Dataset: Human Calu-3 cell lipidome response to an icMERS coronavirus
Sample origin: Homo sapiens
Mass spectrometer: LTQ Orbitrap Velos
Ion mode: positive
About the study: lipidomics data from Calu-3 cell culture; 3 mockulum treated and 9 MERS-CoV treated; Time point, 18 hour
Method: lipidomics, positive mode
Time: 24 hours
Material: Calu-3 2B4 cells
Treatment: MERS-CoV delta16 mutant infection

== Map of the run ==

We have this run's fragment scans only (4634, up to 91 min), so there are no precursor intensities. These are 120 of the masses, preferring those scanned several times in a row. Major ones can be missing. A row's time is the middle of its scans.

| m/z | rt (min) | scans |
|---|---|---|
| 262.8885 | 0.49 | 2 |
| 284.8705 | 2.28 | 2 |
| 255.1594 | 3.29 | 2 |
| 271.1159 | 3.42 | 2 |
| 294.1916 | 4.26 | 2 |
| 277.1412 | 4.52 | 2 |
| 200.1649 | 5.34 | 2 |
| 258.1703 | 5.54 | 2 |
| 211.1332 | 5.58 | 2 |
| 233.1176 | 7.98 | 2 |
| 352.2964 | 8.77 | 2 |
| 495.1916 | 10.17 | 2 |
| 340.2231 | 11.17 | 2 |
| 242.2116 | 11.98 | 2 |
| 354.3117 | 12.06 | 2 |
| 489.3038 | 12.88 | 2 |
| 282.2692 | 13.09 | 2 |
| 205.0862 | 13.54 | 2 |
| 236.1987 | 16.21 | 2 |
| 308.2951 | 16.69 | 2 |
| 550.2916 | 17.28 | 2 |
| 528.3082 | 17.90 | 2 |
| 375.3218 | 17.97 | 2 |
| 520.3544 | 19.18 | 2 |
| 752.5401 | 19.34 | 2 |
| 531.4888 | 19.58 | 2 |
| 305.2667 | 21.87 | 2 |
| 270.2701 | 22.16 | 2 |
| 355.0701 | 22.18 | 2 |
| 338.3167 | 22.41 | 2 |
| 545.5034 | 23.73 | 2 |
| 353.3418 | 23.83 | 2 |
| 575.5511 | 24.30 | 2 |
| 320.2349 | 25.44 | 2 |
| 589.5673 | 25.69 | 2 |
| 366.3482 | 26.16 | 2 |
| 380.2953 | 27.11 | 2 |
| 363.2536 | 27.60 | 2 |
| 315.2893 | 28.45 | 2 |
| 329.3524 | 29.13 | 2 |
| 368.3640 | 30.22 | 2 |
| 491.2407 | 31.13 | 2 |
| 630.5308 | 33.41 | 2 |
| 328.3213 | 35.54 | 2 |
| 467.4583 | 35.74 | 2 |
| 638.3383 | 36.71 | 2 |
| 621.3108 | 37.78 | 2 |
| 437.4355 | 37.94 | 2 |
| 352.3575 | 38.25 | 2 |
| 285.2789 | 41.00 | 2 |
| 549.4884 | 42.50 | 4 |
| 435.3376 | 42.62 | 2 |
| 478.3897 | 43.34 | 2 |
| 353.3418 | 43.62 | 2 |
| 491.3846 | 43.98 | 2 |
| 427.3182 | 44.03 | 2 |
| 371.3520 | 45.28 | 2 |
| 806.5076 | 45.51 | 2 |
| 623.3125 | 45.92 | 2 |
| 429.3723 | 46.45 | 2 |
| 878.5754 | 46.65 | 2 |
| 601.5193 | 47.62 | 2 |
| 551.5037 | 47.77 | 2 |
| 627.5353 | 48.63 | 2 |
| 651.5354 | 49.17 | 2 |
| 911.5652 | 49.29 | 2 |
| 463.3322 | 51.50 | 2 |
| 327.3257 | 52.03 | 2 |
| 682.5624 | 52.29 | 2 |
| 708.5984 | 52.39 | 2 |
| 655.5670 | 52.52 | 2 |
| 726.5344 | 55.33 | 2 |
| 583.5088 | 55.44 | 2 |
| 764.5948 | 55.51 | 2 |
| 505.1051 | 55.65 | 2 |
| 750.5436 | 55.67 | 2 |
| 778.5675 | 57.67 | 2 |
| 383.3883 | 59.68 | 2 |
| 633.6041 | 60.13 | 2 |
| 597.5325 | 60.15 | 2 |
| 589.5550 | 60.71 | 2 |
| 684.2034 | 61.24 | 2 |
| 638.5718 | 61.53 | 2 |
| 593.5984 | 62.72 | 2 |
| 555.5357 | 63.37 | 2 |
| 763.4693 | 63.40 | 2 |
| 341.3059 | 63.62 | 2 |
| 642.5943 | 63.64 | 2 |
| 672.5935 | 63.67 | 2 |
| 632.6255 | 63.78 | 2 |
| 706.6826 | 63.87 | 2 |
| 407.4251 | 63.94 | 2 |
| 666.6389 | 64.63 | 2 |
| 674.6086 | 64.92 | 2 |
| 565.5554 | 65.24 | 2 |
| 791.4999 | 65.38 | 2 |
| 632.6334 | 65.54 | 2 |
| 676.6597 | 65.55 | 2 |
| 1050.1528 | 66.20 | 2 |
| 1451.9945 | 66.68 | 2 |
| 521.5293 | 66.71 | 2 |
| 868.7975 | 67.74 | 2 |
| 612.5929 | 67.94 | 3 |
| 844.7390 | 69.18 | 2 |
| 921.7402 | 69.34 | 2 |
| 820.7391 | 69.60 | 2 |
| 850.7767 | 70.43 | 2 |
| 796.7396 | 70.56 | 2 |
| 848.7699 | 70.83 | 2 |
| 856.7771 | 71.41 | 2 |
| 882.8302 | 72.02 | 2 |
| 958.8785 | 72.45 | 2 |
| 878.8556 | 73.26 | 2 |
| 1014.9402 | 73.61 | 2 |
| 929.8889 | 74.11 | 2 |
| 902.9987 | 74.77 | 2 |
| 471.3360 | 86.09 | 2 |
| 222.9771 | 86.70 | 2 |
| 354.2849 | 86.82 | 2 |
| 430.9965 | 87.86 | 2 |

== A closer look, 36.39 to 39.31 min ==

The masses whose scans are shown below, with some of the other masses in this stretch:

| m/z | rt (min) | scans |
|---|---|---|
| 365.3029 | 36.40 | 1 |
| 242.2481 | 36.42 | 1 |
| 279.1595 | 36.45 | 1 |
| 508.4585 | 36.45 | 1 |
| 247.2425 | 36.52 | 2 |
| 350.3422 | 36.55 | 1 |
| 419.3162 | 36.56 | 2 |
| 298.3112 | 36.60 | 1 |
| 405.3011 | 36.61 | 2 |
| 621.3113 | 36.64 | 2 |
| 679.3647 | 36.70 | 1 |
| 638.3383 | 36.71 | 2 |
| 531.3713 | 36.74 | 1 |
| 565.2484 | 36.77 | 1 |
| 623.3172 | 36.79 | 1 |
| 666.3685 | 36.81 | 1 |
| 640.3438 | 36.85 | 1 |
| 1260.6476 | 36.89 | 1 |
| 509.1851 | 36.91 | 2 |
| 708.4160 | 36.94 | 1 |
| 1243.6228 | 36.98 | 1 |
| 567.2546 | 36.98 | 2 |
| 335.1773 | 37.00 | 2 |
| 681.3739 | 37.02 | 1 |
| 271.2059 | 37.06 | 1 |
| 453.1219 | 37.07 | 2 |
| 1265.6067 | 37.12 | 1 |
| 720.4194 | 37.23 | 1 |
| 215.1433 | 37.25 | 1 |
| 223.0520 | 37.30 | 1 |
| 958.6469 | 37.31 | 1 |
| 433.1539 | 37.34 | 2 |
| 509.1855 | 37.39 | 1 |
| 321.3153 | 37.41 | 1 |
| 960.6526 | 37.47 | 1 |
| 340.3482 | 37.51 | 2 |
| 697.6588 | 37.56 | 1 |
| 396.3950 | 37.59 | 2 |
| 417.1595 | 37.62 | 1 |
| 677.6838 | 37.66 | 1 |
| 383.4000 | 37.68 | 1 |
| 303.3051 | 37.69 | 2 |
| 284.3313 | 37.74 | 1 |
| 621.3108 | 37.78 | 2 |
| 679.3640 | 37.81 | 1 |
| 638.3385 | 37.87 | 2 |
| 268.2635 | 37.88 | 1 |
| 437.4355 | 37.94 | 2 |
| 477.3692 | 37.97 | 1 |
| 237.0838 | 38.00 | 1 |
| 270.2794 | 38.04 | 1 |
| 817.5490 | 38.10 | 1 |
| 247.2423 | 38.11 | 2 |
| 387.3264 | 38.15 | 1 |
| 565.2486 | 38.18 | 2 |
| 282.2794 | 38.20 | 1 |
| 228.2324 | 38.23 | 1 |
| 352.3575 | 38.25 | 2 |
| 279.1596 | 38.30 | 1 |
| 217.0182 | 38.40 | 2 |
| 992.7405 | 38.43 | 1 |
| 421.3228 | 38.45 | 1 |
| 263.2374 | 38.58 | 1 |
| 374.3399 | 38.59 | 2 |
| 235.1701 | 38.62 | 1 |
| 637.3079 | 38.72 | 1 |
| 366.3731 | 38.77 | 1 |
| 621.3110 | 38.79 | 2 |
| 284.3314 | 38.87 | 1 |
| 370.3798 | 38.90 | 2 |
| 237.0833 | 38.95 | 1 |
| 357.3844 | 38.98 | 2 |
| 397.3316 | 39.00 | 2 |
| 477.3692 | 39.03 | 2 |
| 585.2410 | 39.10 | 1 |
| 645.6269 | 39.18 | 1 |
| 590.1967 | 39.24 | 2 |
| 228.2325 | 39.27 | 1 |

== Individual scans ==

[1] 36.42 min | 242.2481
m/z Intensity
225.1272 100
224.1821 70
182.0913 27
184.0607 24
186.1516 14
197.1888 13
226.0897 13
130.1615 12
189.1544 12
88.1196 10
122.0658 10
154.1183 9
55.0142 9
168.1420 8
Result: Ion formula probably C15H32NO+. This scan alone may not settle the call.

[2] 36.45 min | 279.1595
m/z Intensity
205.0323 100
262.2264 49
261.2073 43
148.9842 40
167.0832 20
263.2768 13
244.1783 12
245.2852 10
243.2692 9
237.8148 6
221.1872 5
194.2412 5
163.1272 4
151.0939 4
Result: Ion formula probably C16H23O4+. This scan alone may not settle the call. Some main peaks are unassigned, so the spectrum may be mixed.

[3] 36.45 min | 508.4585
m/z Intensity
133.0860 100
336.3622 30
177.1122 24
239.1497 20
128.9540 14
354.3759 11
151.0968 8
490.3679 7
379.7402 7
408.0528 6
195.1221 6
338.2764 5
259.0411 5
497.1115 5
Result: Tentatively 2-[2-[2-[2-(2-octadecoxyethoxy)ethoxy]ethoxy]ethoxy]ethanol, CCCCCCCCCCCCCCCCCCOCCOCCOCCOCCOCCO or a related isomer (C28H58O6, [M+NH4]+). Confidence 0.52.
Fragment ions: 151.0968 C6H15O4+; 195.1221 C8H19O5+; 239.1497 C10H23O6+

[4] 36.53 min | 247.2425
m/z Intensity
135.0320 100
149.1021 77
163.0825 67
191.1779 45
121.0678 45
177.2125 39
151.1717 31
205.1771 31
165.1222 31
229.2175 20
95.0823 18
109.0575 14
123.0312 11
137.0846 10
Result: The ion is C18H31+. This scan alone may not settle the call. Some main peaks are unassigned, so the spectrum may be mixed.

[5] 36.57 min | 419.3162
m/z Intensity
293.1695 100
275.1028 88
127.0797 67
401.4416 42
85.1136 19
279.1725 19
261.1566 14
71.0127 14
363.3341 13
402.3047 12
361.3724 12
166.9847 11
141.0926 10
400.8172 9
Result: Ion formula probably C26H43O4+. This scan alone may not settle the call. Some main peaks are unassigned, so the spectrum may be mixed.

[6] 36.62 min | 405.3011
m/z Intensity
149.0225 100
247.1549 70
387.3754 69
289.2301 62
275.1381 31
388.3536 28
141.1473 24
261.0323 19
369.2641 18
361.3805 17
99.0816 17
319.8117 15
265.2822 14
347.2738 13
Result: Ion formula probably C25H41O4+. This scan alone may not settle the call. Some main peaks are unassigned, so the spectrum may be mixed.

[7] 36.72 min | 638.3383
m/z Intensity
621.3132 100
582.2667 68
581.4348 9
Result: Ion formula probably C33H54NO7P2+. Another ion of the same compound would help confirm this. Confidence 0.83.
Fragment ions: 621.3132 C33H51O7P2+

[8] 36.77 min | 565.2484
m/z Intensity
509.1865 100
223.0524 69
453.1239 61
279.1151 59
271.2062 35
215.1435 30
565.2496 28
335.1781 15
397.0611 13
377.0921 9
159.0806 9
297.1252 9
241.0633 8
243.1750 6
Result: Ion formula probably C29H43O7P2+. Confidence 0.58.
Fragment ions: 159.0806 C11H11O+; 215.1435 C15H19O+; 223.0524 C11H12O3P+; 241.0633 C11H14O4P+; 243.1750 C17H23O+; 271.2062 C19H27O+; 279.1151 C15H20O3P+; 297.1252 C15H22O4P+; 335.1781 C19H28O3P+; 377.0921 C15H23O7P2+; 397.0611 C17H19O7P2+; 453.1239 C21H27O7P2+; 509.1865 C25H35O7P2+; 565.2496 precursor

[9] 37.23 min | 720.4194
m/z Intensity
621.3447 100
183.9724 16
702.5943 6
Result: Formula candidates: C39H59N3NaO8+ 0.14.

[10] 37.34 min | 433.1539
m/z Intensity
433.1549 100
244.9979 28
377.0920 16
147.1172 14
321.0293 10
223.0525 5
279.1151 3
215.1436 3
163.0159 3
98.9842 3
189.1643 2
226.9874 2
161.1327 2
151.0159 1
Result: Precursor loses C4H8 to 377.0920. Small ions: 161.1327 C12H17+, 147.1172 C11H15+. Formula candidates: C19H31O7P2+ 0.26.

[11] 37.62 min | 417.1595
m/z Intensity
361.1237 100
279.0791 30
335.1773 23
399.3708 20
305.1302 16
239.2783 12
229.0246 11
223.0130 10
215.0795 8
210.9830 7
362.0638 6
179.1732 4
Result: Ion formula probably C19H31O6P2+. This scan alone may not settle the call.

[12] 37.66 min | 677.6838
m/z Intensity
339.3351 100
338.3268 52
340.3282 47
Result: Ion formula probably C44H87N2O2+. The selected precursor is its M+2 isotope peak.

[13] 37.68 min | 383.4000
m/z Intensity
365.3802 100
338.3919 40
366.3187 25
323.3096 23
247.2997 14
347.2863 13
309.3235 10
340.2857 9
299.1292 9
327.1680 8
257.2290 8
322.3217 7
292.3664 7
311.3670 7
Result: Ion formula probably C24H51N2O+. This scan alone may not settle the call.

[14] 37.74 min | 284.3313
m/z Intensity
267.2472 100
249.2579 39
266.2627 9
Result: Ion formula probably C19H42N+.

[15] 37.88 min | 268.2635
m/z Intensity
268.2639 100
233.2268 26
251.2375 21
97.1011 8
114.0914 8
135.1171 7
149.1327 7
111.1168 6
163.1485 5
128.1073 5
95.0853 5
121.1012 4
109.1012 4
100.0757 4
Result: Tentatively the lipid FA 17:1 amide (C17H33NO, [M+H]+). Confidence 0.62.
Fragment ions: 95.0853 C7H11+; 97.1011 C7H13+; 100.0757 C5H10NO+; 109.1012 C8H13+; 111.1168 C8H15+; 114.0914 C6H12NO+; 121.1012 C9H13+; 128.1073 C7H14NO+; 135.1171 C10H15+; 233.2268 C17H29+; 251.2375 C17H31O+; 268.2639 precursor

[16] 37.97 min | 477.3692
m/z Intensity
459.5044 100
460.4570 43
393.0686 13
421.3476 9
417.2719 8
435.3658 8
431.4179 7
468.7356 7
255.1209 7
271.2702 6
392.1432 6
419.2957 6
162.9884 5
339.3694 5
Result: Ion formula probably C28H49N2O4+. This scan alone may not settle the call.

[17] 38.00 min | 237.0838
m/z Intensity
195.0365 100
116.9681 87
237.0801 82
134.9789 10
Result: Likely inorganic or metal-containing ion. Confidence 0.93.

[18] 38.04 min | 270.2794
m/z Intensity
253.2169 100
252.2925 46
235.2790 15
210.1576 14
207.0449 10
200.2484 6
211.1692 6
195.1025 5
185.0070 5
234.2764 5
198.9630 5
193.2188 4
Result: Ion formula probably C17H36NO+.

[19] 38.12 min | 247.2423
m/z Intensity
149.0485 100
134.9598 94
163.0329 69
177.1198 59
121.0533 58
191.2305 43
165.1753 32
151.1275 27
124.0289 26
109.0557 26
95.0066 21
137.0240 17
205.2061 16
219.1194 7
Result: The ion is C18H31+. This scan alone may not settle the call. Some main peaks are unassigned, so the spectrum may be mixed.

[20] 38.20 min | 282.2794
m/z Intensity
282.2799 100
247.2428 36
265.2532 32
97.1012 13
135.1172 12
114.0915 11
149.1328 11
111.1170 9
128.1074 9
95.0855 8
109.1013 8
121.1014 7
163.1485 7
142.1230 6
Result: Tentatively the lipid FA 18:1 amide (C18H35NO, [M+H]+). Confidence 0.61.
Fragment ions: 95.0855 C7H11+; 97.1012 C7H13+; 109.1013 C8H13+; 111.1170 C8H15+; 114.0915 C6H12NO+; 121.1014 C9H13+; 128.1074 C7H14NO+; 135.1172 C10H15+; 142.1230 C8H16NO+; 149.1328 C11H17+; 247.2428 C18H31+; 265.2532 C18H33O+; 282.2799 precursor

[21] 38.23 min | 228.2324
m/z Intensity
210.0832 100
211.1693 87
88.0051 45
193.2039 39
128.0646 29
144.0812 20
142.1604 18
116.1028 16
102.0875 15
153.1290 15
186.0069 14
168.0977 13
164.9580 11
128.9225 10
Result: Ion formula probably C14H30NO+. This scan alone may not settle the call.

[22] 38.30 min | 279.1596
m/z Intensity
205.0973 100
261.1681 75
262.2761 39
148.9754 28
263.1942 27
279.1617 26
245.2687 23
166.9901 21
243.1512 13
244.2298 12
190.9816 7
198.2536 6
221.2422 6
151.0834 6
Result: The ion is C16H23O4+. This scan alone may not settle the call. Some main peaks are unassigned, so the spectrum may be mixed.

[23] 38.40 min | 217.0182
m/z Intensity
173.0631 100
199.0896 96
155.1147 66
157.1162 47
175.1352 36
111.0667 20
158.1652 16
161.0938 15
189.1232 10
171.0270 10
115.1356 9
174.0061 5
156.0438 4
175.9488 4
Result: No annotation.

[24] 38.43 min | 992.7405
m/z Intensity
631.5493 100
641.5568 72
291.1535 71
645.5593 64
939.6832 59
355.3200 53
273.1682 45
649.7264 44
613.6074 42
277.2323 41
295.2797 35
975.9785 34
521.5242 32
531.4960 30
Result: Ion formula probably C57H102NO12+. This scan alone may not settle the call.

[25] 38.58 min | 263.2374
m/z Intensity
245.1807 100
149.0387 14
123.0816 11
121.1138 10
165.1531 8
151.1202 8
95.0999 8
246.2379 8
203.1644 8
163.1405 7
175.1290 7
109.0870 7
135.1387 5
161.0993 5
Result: The ion is C18H31O+. This scan alone may not settle the call. Some main peaks are unassigned, so the spectrum may be mixed.

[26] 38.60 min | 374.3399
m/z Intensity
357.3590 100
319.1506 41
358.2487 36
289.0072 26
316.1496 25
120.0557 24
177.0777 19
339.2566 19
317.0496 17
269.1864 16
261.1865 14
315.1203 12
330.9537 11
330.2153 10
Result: The ion is C23H45NNaO+. Another ion of the same compound would help confirm this.

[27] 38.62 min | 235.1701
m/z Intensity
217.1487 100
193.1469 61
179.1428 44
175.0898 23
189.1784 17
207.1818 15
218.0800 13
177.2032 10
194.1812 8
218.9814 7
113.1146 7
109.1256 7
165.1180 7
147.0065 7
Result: Ion formula probably C15H23O2+. This scan alone may not settle the call. Some main peaks are unassigned, so the spectrum may be mixed.

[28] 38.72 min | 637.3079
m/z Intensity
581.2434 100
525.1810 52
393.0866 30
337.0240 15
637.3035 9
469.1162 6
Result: Formula candidates: C29H49O15+ 0.72. If right, neutral C29H48O15, [M+H]+. If C29H49O15+: peaks explained: 581.2434 C25H41O15+, 525.1810 C21H33O15+, 393.0866 C11H21O15+.

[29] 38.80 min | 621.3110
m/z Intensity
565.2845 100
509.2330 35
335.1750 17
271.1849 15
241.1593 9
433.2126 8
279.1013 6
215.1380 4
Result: C33H51O7P2+; most likely C33H50O7P2 as [M+H]+. No structure assigned. Confidence 0.89. Class: Benzene and substituted derivatives. This scan alone may not settle the call.
Chance of each structure for C33H50O7P2 [M+H]+: CC(C)(C)c1ccc(OP2OCC3(CO2)COP(=O)(Oc2ccc(C(C)(C)C)cc2C(C)(C)C)OC3)c(C(C)(C)C)c1 (0.29); CC(C)(C)c1ccc(OP2(=O)OCC3(CO2)COP(=O)(c2ccc(C(C)(C)C)cc2C(C)(C)C)OC3)c(C(C)(C)C)c1 (in silico) (0.03); none of these (0.68)
Fragment ions: 241.1593 C17H21O+; 279.1013 C18H15O3+; 335.1750 C12H33O6P2+; 565.2845 C30H47O6P2+

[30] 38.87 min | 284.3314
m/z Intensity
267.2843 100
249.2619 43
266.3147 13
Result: Ion formula probably C19H42N+.

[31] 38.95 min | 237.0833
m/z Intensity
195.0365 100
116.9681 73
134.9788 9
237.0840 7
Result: Likely inorganic or metal-containing ion. Confidence 0.93.

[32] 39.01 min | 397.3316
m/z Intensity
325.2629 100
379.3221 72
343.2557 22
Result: The ion is C24H45O4+. This scan alone may not settle the call. Some main peaks are unassigned, so the spectrum may be mixed.

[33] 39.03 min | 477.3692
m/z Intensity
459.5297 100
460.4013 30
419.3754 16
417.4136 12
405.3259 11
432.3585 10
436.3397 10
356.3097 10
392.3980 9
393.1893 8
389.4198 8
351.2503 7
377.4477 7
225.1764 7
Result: Ion formula probably C28H49N2O4+. This scan alone may not settle the call.

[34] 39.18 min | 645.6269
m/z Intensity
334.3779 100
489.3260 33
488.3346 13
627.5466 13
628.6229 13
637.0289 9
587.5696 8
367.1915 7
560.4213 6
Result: Ion formula probably C40H82N2NaO2+. Another ion of the same compound would help confirm this. Some main peaks are unassigned, so the spectrum may be mixed.

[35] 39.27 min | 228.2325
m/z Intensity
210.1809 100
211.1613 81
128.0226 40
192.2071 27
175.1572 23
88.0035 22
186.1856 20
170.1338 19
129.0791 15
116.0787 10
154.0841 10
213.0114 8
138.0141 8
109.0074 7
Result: Ion formula probably C14H30NO+. This scan alone may not settle the call.

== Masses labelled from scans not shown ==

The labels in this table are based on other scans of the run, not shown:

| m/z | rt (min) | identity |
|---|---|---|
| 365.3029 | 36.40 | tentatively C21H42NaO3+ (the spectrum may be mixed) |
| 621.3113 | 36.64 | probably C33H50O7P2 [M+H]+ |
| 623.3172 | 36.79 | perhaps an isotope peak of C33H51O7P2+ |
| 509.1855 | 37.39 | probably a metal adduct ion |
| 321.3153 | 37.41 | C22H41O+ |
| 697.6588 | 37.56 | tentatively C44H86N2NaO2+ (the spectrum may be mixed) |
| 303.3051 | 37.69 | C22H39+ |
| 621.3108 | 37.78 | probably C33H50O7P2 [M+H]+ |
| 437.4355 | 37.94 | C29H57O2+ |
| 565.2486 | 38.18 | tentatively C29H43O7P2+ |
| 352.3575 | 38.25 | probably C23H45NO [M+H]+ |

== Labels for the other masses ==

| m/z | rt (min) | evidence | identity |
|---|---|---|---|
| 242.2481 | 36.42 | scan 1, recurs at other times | tentatively C15H32NO+ (perhaps background, or a peak's tail) |
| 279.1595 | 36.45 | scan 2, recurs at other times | tentatively C16H23O4+ (the spectrum may be mixed) (perhaps background, or a peak's tail) |
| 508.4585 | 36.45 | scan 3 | tentatively 2-[2-[2-[2-(2-octadecoxyethoxy)ethoxy]ethoxy]ethoxy]ethanol or an isomer, C28H58O6 [M+NH4]+, usually a lab contaminant |
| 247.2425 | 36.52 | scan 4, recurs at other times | probably C18H31+ (the spectrum may be mixed) (perhaps background, or a peak's tail) |
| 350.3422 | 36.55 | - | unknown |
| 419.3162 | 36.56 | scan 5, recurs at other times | tentatively C26H43O4+ (the spectrum may be mixed) (perhaps background, or a peak's tail) |
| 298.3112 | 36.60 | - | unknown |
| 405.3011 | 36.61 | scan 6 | tentatively C25H41O4+ (the spectrum may be mixed) |
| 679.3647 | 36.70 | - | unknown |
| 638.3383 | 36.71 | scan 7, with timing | probably [M+NH4]+ of the molecule that gives 621.3113 (C33H50O7P2) |
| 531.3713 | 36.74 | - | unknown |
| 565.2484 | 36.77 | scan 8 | tentatively C29H43O7P2+ |
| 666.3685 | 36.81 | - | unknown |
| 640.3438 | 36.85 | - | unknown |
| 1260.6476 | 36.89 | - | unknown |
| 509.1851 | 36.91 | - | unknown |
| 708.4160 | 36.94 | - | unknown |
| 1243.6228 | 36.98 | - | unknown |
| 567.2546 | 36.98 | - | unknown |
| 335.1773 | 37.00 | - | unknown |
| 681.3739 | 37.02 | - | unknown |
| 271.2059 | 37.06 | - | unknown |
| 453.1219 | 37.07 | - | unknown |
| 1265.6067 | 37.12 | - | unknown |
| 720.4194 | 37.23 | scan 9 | unknown |
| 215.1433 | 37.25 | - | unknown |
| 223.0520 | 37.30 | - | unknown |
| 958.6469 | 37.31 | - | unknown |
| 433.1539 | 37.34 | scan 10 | unknown |
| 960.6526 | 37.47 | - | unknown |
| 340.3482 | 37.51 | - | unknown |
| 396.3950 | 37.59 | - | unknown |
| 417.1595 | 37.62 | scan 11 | tentatively C19H31O6P2+ |
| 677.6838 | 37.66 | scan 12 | perhaps an isotope peak of C44H87N2O2+ |
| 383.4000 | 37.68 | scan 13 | tentatively C24H51N2O+ |
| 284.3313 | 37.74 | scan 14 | tentatively C19H42N+ |
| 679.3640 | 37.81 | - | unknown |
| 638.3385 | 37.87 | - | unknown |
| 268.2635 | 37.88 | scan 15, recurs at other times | tentatively FA 17:1 amide, C17H33NO [M+H]+, usually a lab contaminant (perhaps background, or a peak's tail) |
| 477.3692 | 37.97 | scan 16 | tentatively C28H49N2O4+ |
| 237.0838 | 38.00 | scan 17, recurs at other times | probably an inorganic or metal-containing ion (perhaps background, or a peak's tail) |
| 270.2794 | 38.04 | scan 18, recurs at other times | tentatively C17H36NO+ (perhaps background, or a peak's tail) |
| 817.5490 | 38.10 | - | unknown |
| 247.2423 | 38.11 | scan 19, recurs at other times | probably C18H31+ (the spectrum may be mixed) (perhaps background, or a peak's tail) |
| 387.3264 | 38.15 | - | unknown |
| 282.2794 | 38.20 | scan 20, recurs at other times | tentatively FA 18:1 amide, C18H35NO [M+H]+, usually a lab contaminant (perhaps background, or a peak's tail) |
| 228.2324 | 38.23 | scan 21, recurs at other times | tentatively C14H30NO+ (perhaps background, or a peak's tail) |
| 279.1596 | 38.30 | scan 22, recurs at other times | probably C16H23O4+ (the spectrum may be mixed) (perhaps background, or a peak's tail) |
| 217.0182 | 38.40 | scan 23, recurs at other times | unknown (perhaps background, or a peak's tail) |
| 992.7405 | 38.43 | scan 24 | tentatively C57H102NO12+ |
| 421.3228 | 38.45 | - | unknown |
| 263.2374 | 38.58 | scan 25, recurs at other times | probably C18H31O+ (the spectrum may be mixed) (perhaps background, or a peak's tail) |
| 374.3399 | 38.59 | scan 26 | probably C23H45NNaO+ |
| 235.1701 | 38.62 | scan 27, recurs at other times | tentatively C15H23O2+ (the spectrum may be mixed) (perhaps background, or a peak's tail) |
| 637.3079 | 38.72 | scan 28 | unknown |
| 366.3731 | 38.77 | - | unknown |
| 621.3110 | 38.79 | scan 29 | probably C33H50O7P2 [M+H]+ |
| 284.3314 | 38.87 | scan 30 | tentatively C19H42N+ |
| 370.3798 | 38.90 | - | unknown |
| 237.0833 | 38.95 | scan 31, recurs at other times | probably an inorganic or metal-containing ion (perhaps background, or a peak's tail) |
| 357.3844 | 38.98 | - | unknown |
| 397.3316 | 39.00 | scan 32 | probably C24H45O4+ (the spectrum may be mixed) |
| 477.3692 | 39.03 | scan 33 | tentatively C28H49N2O4+ |
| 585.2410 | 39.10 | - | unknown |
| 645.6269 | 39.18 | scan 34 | tentatively C40H82N2NaO2+ (the spectrum may be mixed) |
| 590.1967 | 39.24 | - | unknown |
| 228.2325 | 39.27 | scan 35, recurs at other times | tentatively C14H30NO+ (perhaps background, or a peak's tail) |

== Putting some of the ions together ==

- At 36.64 min, 2 masses probably come from one molecule, C33H50O7P2: 621.3113 [M+H]+ and 638.3383 [M+NH4]+.